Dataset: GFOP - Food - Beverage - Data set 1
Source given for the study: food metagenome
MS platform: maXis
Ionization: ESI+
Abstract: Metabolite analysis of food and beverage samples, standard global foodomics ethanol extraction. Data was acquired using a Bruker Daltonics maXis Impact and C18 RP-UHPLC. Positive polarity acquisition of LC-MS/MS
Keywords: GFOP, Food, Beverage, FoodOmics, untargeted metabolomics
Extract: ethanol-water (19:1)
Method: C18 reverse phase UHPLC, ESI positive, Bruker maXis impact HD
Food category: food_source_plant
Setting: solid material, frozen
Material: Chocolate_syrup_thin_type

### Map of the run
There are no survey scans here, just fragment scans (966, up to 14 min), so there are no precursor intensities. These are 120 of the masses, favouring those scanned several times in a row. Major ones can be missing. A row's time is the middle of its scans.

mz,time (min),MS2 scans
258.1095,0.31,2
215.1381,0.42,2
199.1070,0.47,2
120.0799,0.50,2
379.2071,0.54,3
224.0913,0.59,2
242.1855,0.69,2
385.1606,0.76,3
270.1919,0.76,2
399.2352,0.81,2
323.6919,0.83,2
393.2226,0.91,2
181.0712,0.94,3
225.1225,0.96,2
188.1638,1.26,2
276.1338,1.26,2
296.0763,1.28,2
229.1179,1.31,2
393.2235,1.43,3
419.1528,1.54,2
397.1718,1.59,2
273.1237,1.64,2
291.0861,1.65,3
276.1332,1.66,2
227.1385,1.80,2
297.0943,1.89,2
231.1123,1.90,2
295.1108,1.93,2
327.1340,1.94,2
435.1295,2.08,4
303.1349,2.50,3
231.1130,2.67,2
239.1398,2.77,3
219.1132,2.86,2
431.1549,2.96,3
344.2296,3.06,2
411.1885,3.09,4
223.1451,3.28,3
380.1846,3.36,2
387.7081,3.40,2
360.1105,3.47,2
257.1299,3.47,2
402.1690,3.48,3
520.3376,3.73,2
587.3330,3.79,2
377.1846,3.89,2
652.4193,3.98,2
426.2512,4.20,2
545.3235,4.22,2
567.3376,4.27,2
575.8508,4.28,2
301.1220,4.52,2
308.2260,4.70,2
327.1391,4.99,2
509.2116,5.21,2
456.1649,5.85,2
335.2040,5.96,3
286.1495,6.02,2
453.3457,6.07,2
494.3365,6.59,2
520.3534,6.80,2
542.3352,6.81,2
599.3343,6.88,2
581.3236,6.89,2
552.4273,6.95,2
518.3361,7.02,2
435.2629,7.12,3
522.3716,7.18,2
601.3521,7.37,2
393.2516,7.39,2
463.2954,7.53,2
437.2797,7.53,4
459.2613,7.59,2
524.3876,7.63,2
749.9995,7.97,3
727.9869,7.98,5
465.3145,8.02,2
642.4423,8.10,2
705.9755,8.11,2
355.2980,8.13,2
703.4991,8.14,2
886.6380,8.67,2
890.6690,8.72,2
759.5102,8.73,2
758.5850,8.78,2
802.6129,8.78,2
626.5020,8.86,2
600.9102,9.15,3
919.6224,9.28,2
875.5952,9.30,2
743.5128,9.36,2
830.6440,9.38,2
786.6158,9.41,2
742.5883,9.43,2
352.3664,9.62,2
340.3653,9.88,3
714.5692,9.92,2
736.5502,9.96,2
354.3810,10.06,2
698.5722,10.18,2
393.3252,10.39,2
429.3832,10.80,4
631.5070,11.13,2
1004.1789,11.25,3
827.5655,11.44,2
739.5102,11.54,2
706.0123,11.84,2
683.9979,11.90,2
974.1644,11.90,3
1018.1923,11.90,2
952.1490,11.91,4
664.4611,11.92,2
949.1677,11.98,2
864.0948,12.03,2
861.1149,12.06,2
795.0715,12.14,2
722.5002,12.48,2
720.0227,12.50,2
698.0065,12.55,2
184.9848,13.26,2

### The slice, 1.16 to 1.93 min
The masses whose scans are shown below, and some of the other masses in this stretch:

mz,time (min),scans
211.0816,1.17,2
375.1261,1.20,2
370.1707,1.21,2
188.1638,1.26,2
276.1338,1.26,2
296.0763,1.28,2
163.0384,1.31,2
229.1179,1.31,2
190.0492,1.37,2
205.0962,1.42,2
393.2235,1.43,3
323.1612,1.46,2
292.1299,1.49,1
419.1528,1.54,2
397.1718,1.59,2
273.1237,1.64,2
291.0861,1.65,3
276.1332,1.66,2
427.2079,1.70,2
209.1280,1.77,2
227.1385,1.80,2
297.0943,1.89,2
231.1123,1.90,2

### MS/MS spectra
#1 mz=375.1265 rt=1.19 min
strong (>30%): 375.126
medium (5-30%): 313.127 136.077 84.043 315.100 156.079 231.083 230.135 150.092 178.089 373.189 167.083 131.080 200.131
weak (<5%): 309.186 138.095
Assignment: Composition C14H24NaO10+; not identified further. Another ion of the same compound would help confirm this.

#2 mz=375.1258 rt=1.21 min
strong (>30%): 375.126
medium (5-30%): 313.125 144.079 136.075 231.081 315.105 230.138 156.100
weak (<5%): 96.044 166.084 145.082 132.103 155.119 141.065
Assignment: Composition C14H24NaO10+; not identified further. Another ion of the same compound would help confirm this.

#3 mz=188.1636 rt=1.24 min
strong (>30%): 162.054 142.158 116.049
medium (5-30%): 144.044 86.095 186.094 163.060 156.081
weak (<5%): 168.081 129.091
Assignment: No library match. No confident formula. Mass differences fit CH2O2 to 142.158. Low-mass fragments fit 142.158 C9H20N+, 86.095 C5H12N+.

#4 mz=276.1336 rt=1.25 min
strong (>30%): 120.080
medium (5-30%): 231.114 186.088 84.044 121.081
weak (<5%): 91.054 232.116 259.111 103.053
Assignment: Tentatively Cyclo(S-Phe-S-Gln), NC(=O)CCC1NC(=O)C(Cc2ccccc2)NC1=O or a related isomer (C14H17N3O3, [M+H]+). Likely class: Carboxylic acids and derivatives.
Fragment ions:
m/z 84.044 C4H6NO+
m/z 120.080 C8H10N+
m/z 186.088 C7H12N3O3+
m/z 231.114 C13H15N2O2+

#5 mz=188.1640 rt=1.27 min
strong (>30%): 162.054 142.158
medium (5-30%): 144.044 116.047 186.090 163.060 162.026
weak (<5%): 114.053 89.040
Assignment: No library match. No confident formula. Mass differences fit CH2O2 to 142.158. Low-mass fragments fit 142.158 C9H20N+.

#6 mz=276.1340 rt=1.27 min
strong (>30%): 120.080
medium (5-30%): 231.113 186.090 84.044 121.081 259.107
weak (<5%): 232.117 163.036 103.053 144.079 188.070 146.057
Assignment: Tentatively Cyclo(S-Phe-S-Gln), NC(=O)CCC1NC(=O)C(Cc2ccccc2)NC1=O or a related isomer (C14H17N3O3, [M+H]+).
Fragment ions:
m/z 84.044 C4H6NO+
m/z 120.080 C8H10N+
m/z 186.090 C12H12NO+
m/z 231.113 C13H15N2O2+
m/z 259.107 C14H15N2O3+

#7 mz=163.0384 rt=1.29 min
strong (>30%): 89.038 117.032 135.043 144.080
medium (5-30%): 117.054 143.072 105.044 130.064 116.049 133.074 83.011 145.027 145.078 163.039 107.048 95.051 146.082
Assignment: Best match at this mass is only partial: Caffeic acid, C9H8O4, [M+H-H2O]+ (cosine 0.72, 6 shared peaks). Tentative formulas, best first: C9H7O3+ 0.91. The first would be C9H6O3 as [M+H]+. Assuming C9H7O3+: assigned product ions: 145.027 C9H5O2+, 135.043 C8H7O2+, 117.032 C8H5O+, 107.048 C7H7O+, 89.038 C7H5+, 83.011 C4H3O2+. Mass differences fit CO to 135.043, CH2O2 to 117.032, C2H2O3 to 89.038.

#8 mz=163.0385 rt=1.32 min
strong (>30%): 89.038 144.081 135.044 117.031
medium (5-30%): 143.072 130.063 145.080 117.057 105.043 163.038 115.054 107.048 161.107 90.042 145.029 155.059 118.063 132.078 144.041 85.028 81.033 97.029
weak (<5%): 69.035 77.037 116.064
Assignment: Best ion formula, uncertain: C9H7O3+.

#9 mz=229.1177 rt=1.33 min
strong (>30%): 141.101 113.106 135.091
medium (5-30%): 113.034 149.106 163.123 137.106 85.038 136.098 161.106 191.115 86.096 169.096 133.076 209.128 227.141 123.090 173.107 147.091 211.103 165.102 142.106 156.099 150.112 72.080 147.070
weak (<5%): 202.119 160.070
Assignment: Best ion formula, uncertain: C10H17N2O4+.
Fragment ions:
m/z 72.080 C4H10N+
m/z 85.038 C3H5N2O+
m/z 86.096 C5H12N+
m/z 113.034 C4H5N2O2+
m/z 113.106 C6H13N2+
m/z 123.090 C7H11N2+
m/z 133.076 C8H9N2+
m/z 135.091 C8H11N2+
m/z 137.106 C8H13N2+
m/z 141.101 C7H13N2O+
m/z 147.091 C9H11N2+
m/z 149.106 C9H13N2+
m/z 165.102 C9H13N2O+
m/z 169.096 C8H13N2O2+

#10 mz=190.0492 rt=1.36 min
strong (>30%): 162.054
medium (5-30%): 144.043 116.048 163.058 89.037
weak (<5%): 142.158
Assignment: [M+H]+ of Kynurenic acid (C10H7NO3); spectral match. O=C(O)c1cc(=O)c2ccccc2[nH]1 Ambiguous: 1-oxo-1,2-dihydroisoquinoline-3-carboxylic acid (O=C(O)c1cc2ccccc2c(=O)[nH]1) fits too.
Fragment ions:
m/z 89.037 C7H5+
m/z 116.048 C8H6N+
m/z 144.043 C9H6NO+
m/z 162.054 C9H8NO2+

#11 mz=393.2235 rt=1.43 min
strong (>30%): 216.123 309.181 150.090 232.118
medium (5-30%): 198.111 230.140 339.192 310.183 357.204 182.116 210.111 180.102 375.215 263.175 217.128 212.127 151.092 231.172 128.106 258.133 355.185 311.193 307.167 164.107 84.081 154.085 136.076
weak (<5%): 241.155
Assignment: Likely formula C17H32N2O8 ([M+H]+, ion C17H33N2O8+).
Fragment ions:
m/z 84.081 C5H10N+
m/z 128.106 C7H14NO+
m/z 136.076 C8H10NO+
m/z 150.090 C9H12NO+
m/z 154.085 C8H12NO2+
m/z 164.107 C10H14NO+
m/z 180.102 C10H14NO2+
m/z 182.116 C10H16NO2+
m/z 198.111 C10H16NO3+
m/z 210.111 C11H16NO3+
m/z 212.127 C11H18NO3+
m/z 216.123 C10H18NO4+
m/z 231.172 C16H23O+
m/z 232.118 C10H18NO5+
m/z 241.155 C12H21N2O3+
m/z 258.133 C12H20NO5+
m/z 263.175 C15H23N2O2+
m/z 307.167 C16H23N2O4+
m/z 309.181 C16H25N2O4+
m/z 311.193 C16H27N2O4+
m/z 339.192 C17H27N2O5+
m/z 357.204 C17H29N2O6+
m/z 375.215 C17H31N2O7+

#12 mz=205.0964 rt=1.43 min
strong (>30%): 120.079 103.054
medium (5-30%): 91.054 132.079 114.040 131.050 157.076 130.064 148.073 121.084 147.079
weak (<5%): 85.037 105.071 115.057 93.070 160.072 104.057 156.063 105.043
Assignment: Likely formula C11H12N2O2 ([M+H]+, ion C11H13N2O2+). Likely class: Carboxylic acids and derivatives.
Fragment ions:
m/z 85.037 C3H5N2O+
m/z 91.054 C7H7+
m/z 93.070 C7H9+
m/z 103.054 C8H7+
m/z 120.079 C8H10N+
m/z 130.064 C9H8N+
m/z 131.050 C9H7O+
m/z 132.079 C9H10N+
m/z 147.079 C10H11O+
m/z 148.073 C9H10NO+
m/z 157.076 C10H9N2+

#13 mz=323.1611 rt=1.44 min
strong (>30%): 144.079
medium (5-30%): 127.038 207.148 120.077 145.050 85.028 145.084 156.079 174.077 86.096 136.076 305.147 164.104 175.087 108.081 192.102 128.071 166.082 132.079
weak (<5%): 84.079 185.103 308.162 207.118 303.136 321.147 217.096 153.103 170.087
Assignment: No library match. Tentative formulas, best first: C16H23N2O5+ 0.58. The first would be C16H22N2O5 as [M+H]+. Assuming C16H23N2O5+: fragments: 305.147 C16H21N2O4+, 217.096 C12H13N2O2+, 207.148 C12H19N2O+, 192.102 C11H14NO2+, 175.087 C10H11N2O+, 174.077 C7H12NO4+, 156.079 C11H10N+, 153.103 C8H13N2O+, 145.050 C6H9O4+, 144.079 C10H10N+, 136.076 C8H10NO+, 132.079 C9H10N+, 128.071 C6H10NO2+, 127.038 C6H7O3+, 108.081 C7H10N+, 86.096 C5H12N+, 85.028 C4H5O2+, 84.079 C5H10N+.

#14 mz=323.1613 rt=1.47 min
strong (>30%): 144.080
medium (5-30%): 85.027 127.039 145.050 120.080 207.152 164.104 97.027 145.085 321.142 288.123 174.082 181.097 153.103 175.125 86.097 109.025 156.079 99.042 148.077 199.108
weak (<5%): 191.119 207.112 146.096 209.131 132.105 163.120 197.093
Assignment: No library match. No confident formula. Mass differences fit C8H13NO5 to 120.080. Low-mass fragments fit 86.097 C5H12N+.

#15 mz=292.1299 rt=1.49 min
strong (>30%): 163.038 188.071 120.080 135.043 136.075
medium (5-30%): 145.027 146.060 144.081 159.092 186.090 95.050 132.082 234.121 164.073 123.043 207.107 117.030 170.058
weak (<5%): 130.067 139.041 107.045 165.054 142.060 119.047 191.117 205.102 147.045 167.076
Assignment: Likely formula C14H17N3O4 ([M+H]+, ion C14H18N3O4+).
Fragment ions:
m/z 95.050 C6H7O+
m/z 107.045 C2H7N2O3+
m/z 117.030 C3H5N2O3+
m/z 120.080 C8H10N+
m/z 123.043 C7H7O2+
m/z 132.082 C9H10N+
m/z 135.043 C8H7O2+
m/z 136.075 C8H10NO+
m/z 142.060 C5H8N3O2+
m/z 144.081 C10H10N+
m/z 145.027 C9H5O2+
m/z 146.060 C9H8NO+
m/z 159.092 C10H11N2+
m/z 163.038 C9H7O3+
m/z 165.054 C9H9O3+
m/z 170.058 C11H8NO+
m/z 186.090 C12H12NO+
m/z 188.071 C11H10NO2+
m/z 234.121 C12H16N3O2+
Chance of each structure for C14H17N3O4 [M+H]+:
NC(CO)C(=O)NC(Cc1c[nH]c2ccccc12)C(=O)O: 18%
other: 82%

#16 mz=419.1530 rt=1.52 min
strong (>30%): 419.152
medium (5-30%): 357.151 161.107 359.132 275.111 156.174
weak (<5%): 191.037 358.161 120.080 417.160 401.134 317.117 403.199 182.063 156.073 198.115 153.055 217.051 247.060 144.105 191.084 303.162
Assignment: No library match. No confident formula. Mass differences fit C2H4O2 to 359.132. Low-mass fragments fit 156.174 C10H22N+.

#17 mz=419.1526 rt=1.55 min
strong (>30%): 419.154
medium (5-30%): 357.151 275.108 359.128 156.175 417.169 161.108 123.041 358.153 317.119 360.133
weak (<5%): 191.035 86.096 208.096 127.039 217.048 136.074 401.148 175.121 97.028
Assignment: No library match. No confident formula. Mass differences fit C2H4O2 to 359.128. Low-mass fragments fit 156.175 C10H22N+, 86.096 C5H12N+. Possible markers: 86.096 (leucine or isoleucine immonium).

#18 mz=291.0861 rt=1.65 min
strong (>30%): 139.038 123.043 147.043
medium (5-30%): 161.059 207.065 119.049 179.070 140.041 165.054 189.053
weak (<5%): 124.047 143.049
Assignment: Neutral formula C15H14O6 ([M+H]+); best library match epicatechin, SMILES Oc1cc(O)c2c(c1)OC(c1ccc(O)c(O)c1)C(O)C2. The spectrum does not separate it from 3`,4,4`,5,7-Pentahydroxyflavan (Oc1cc(O)c2c(c1)OC(c1ccc(O)c(O)c1)CC2O).
Fragment ions:
m/z 119.049 C8H7O+
m/z 123.043 C7H7O2+
m/z 139.038 C7H7O3+
m/z 143.049 C10H7O+
m/z 147.043 C9H7O2+
m/z 161.059 C10H9O2+
m/z 165.054 C9H9O3+
m/z 179.070 C10H11O3+
m/z 189.053 C11H9O3+
m/z 207.065 C11H11O4+

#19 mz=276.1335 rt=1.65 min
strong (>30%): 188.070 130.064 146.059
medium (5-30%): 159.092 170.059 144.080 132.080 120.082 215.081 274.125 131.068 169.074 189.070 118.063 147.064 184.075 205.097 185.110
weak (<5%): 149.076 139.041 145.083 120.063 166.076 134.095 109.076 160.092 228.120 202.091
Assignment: Tentatively Alanyl-tryptophan, CC(N)C(=O)NC(Cc1c[nH]c2ccccc12)C(=O)O or a related isomer (C14H17N3O3, [M+H]+).
Fragment ions:
m/z 118.063 C8H8N+
m/z 120.063 C4H10NO3+
m/z 120.082 C8H10N+
m/z 130.064 C9H8N+
m/z 132.080 C9H10N+
m/z 144.080 C10H10N+
m/z 146.059 C9H8NO+
m/z 159.092 C10H11N2+
m/z 169.074 C11H9N2+
m/z 170.059 C11H8NO+
m/z 184.075 C12H10NO+
m/z 188.070 C11H10NO2+
m/z 205.097 C11H13N2O2+
m/z 215.081 C12H11N2O2+

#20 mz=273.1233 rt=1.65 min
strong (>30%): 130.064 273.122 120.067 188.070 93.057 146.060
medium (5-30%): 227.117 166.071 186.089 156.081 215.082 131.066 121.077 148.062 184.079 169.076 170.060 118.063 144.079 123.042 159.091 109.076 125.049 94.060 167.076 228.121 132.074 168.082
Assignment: Likely formula C15H16N2O3 ([M+H]+, ion C15H17N2O3+).
Fragment ions:
m/z 109.076 C6H9N2+
m/z 118.063 C8H8N+
m/z 121.077 C7H9N2+
m/z 123.042 C7H7O2+
m/z 130.064 C9H8N+
m/z 144.079 C10H10N+
m/z 146.060 C9H8NO+
m/z 156.081 C11H10N+
m/z 159.091 C10H11N2+
m/z 169.076 C11H9N2+
m/z 170.060 C11H8NO+
m/z 186.089 C12H12NO+
m/z 188.070 C11H10NO2+
m/z 215.082 C12H11N2O2+
m/z 227.117 C14H15N2O+
m/z 273.122 precursor
Chance of each structure for C15H16N2O3 [M+H]+:
C=C(C)C(=O)NC(Cc1c[nH]c2ccccc12)C(=O)O: 15%
O=C(NC(Cc1c[nH]c2ccccc12)C(=O)O)C1CC1: 14%
2-(but-3-enoylamino)-3-(1H-indol-3-yl)propanoic acid, C=CCC(=O)NC(Cc1c[nH]c2ccccc12)C(=O)O: 9%
other: 62%

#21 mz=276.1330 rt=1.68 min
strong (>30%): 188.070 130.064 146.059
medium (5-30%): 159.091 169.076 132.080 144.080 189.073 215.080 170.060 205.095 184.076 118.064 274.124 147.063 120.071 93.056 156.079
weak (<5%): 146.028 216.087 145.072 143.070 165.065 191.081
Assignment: Tentatively Alanyl-tryptophan, CC(N)C(=O)NC(Cc1c[nH]c2ccccc12)C(=O)O or a related isomer (C14H17N3O3, [M+H]+).
Fragment ions:
m/z 93.056 C3H9O3+
m/z 118.064 C8H8N+
m/z 130.064 C9H8N+
m/z 132.080 C9H10N+
m/z 144.080 C10H10N+
m/z 146.059 C9H8NO+
m/z 156.079 C11H10N+
m/z 159.091 C10H11N2+
m/z 169.076 C11H9N2+
m/z 170.060 C11H8NO+
m/z 184.076 C12H10NO+
m/z 188.070 C11H10NO2+
m/z 205.095 C11H13N2O2+
m/z 215.080 C12H11N2O2+

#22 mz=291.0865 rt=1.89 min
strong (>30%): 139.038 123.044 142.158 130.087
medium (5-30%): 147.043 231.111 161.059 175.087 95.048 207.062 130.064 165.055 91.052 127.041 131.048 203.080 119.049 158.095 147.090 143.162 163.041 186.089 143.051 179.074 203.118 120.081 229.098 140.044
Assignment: Tentatively epicatechin, Oc1cc(O)c2c(c1)OC(c1ccc(O)c(O)c1)C(O)C2 (C15H14O6, [M+H]+).
Fragment ions:
m/z 91.052 C7H7+
m/z 95.048 C6H7O+
m/z 119.049 C8H7O+
m/z 123.044 C7H7O2+
m/z 131.048 C9H7O+
m/z 139.038 C7H7O3+
m/z 147.043 C9H7O2+
m/z 161.059 C10H9O2+
m/z 165.055 C9H9O3+
m/z 207.062 C11H11O4+
Chance of each structure for C15H14O6 [M+H]+:
epicatechin, Oc1cc(O)c2c(c1)OC(c1ccc(O)c(O)c1)C(O)C2: 56%
3`,4,4`,5,7-Pentahydroxyflavan, Oc1cc(O)c2c(c1)OC(c1ccc(O)c(O)c1)CC2O: 5%
other: 39%

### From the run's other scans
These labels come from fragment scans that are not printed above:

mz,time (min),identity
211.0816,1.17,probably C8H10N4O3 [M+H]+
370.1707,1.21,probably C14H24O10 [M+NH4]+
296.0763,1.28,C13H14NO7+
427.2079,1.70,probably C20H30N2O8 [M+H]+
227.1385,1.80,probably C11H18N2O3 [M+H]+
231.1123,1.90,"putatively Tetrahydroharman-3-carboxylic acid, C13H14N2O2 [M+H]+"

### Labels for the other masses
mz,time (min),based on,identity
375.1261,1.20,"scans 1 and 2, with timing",probably [M+Na]+ of the molecule that gives 370.1707 (C14H24O10)
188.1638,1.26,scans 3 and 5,no label
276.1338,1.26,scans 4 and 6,"tentatively Cyclo(S-Phe-S-Gln) or an isomer, C14H17N3O3 [M+H]+"
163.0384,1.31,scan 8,tentatively C9H7O3+
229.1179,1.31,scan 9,tentatively C10H17N2O4+
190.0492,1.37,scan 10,"putatively Kynurenic acid or an isomer, C10H7NO3 [M+H]+"
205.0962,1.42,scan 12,probably C11H12N2O2 [M+H]+
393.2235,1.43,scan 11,probably C17H32N2O8 [M+H]+
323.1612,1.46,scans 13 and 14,no label
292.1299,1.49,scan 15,probably C14H17N3O4 [M+H]+
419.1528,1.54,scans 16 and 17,no label
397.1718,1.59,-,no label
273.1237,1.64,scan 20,probably C15H16N2O3 [M+H]+
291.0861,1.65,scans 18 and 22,"putatively epicatechin or an isomer, C15H14O6 [M+H]+"
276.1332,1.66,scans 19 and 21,"tentatively Alanyl-tryptophan or an isomer, C14H17N3O3 [M+H]+"
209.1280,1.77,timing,probably [M+H-H2O]+ of the molecule that gives 227.1385 (C11H18N2O3)
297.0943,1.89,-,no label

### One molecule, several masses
- At 1.21 min, 2 masses probably come from one molecule, C14H24O10: 370.1707 [M+NH4]+ and 375.1261 [M+Na]+.
- At 1.80 min, 2 masses probably come from one molecule, C11H18N2O3: 227.1385 [M+H]+ and 209.1280 [M+H-H2O]+.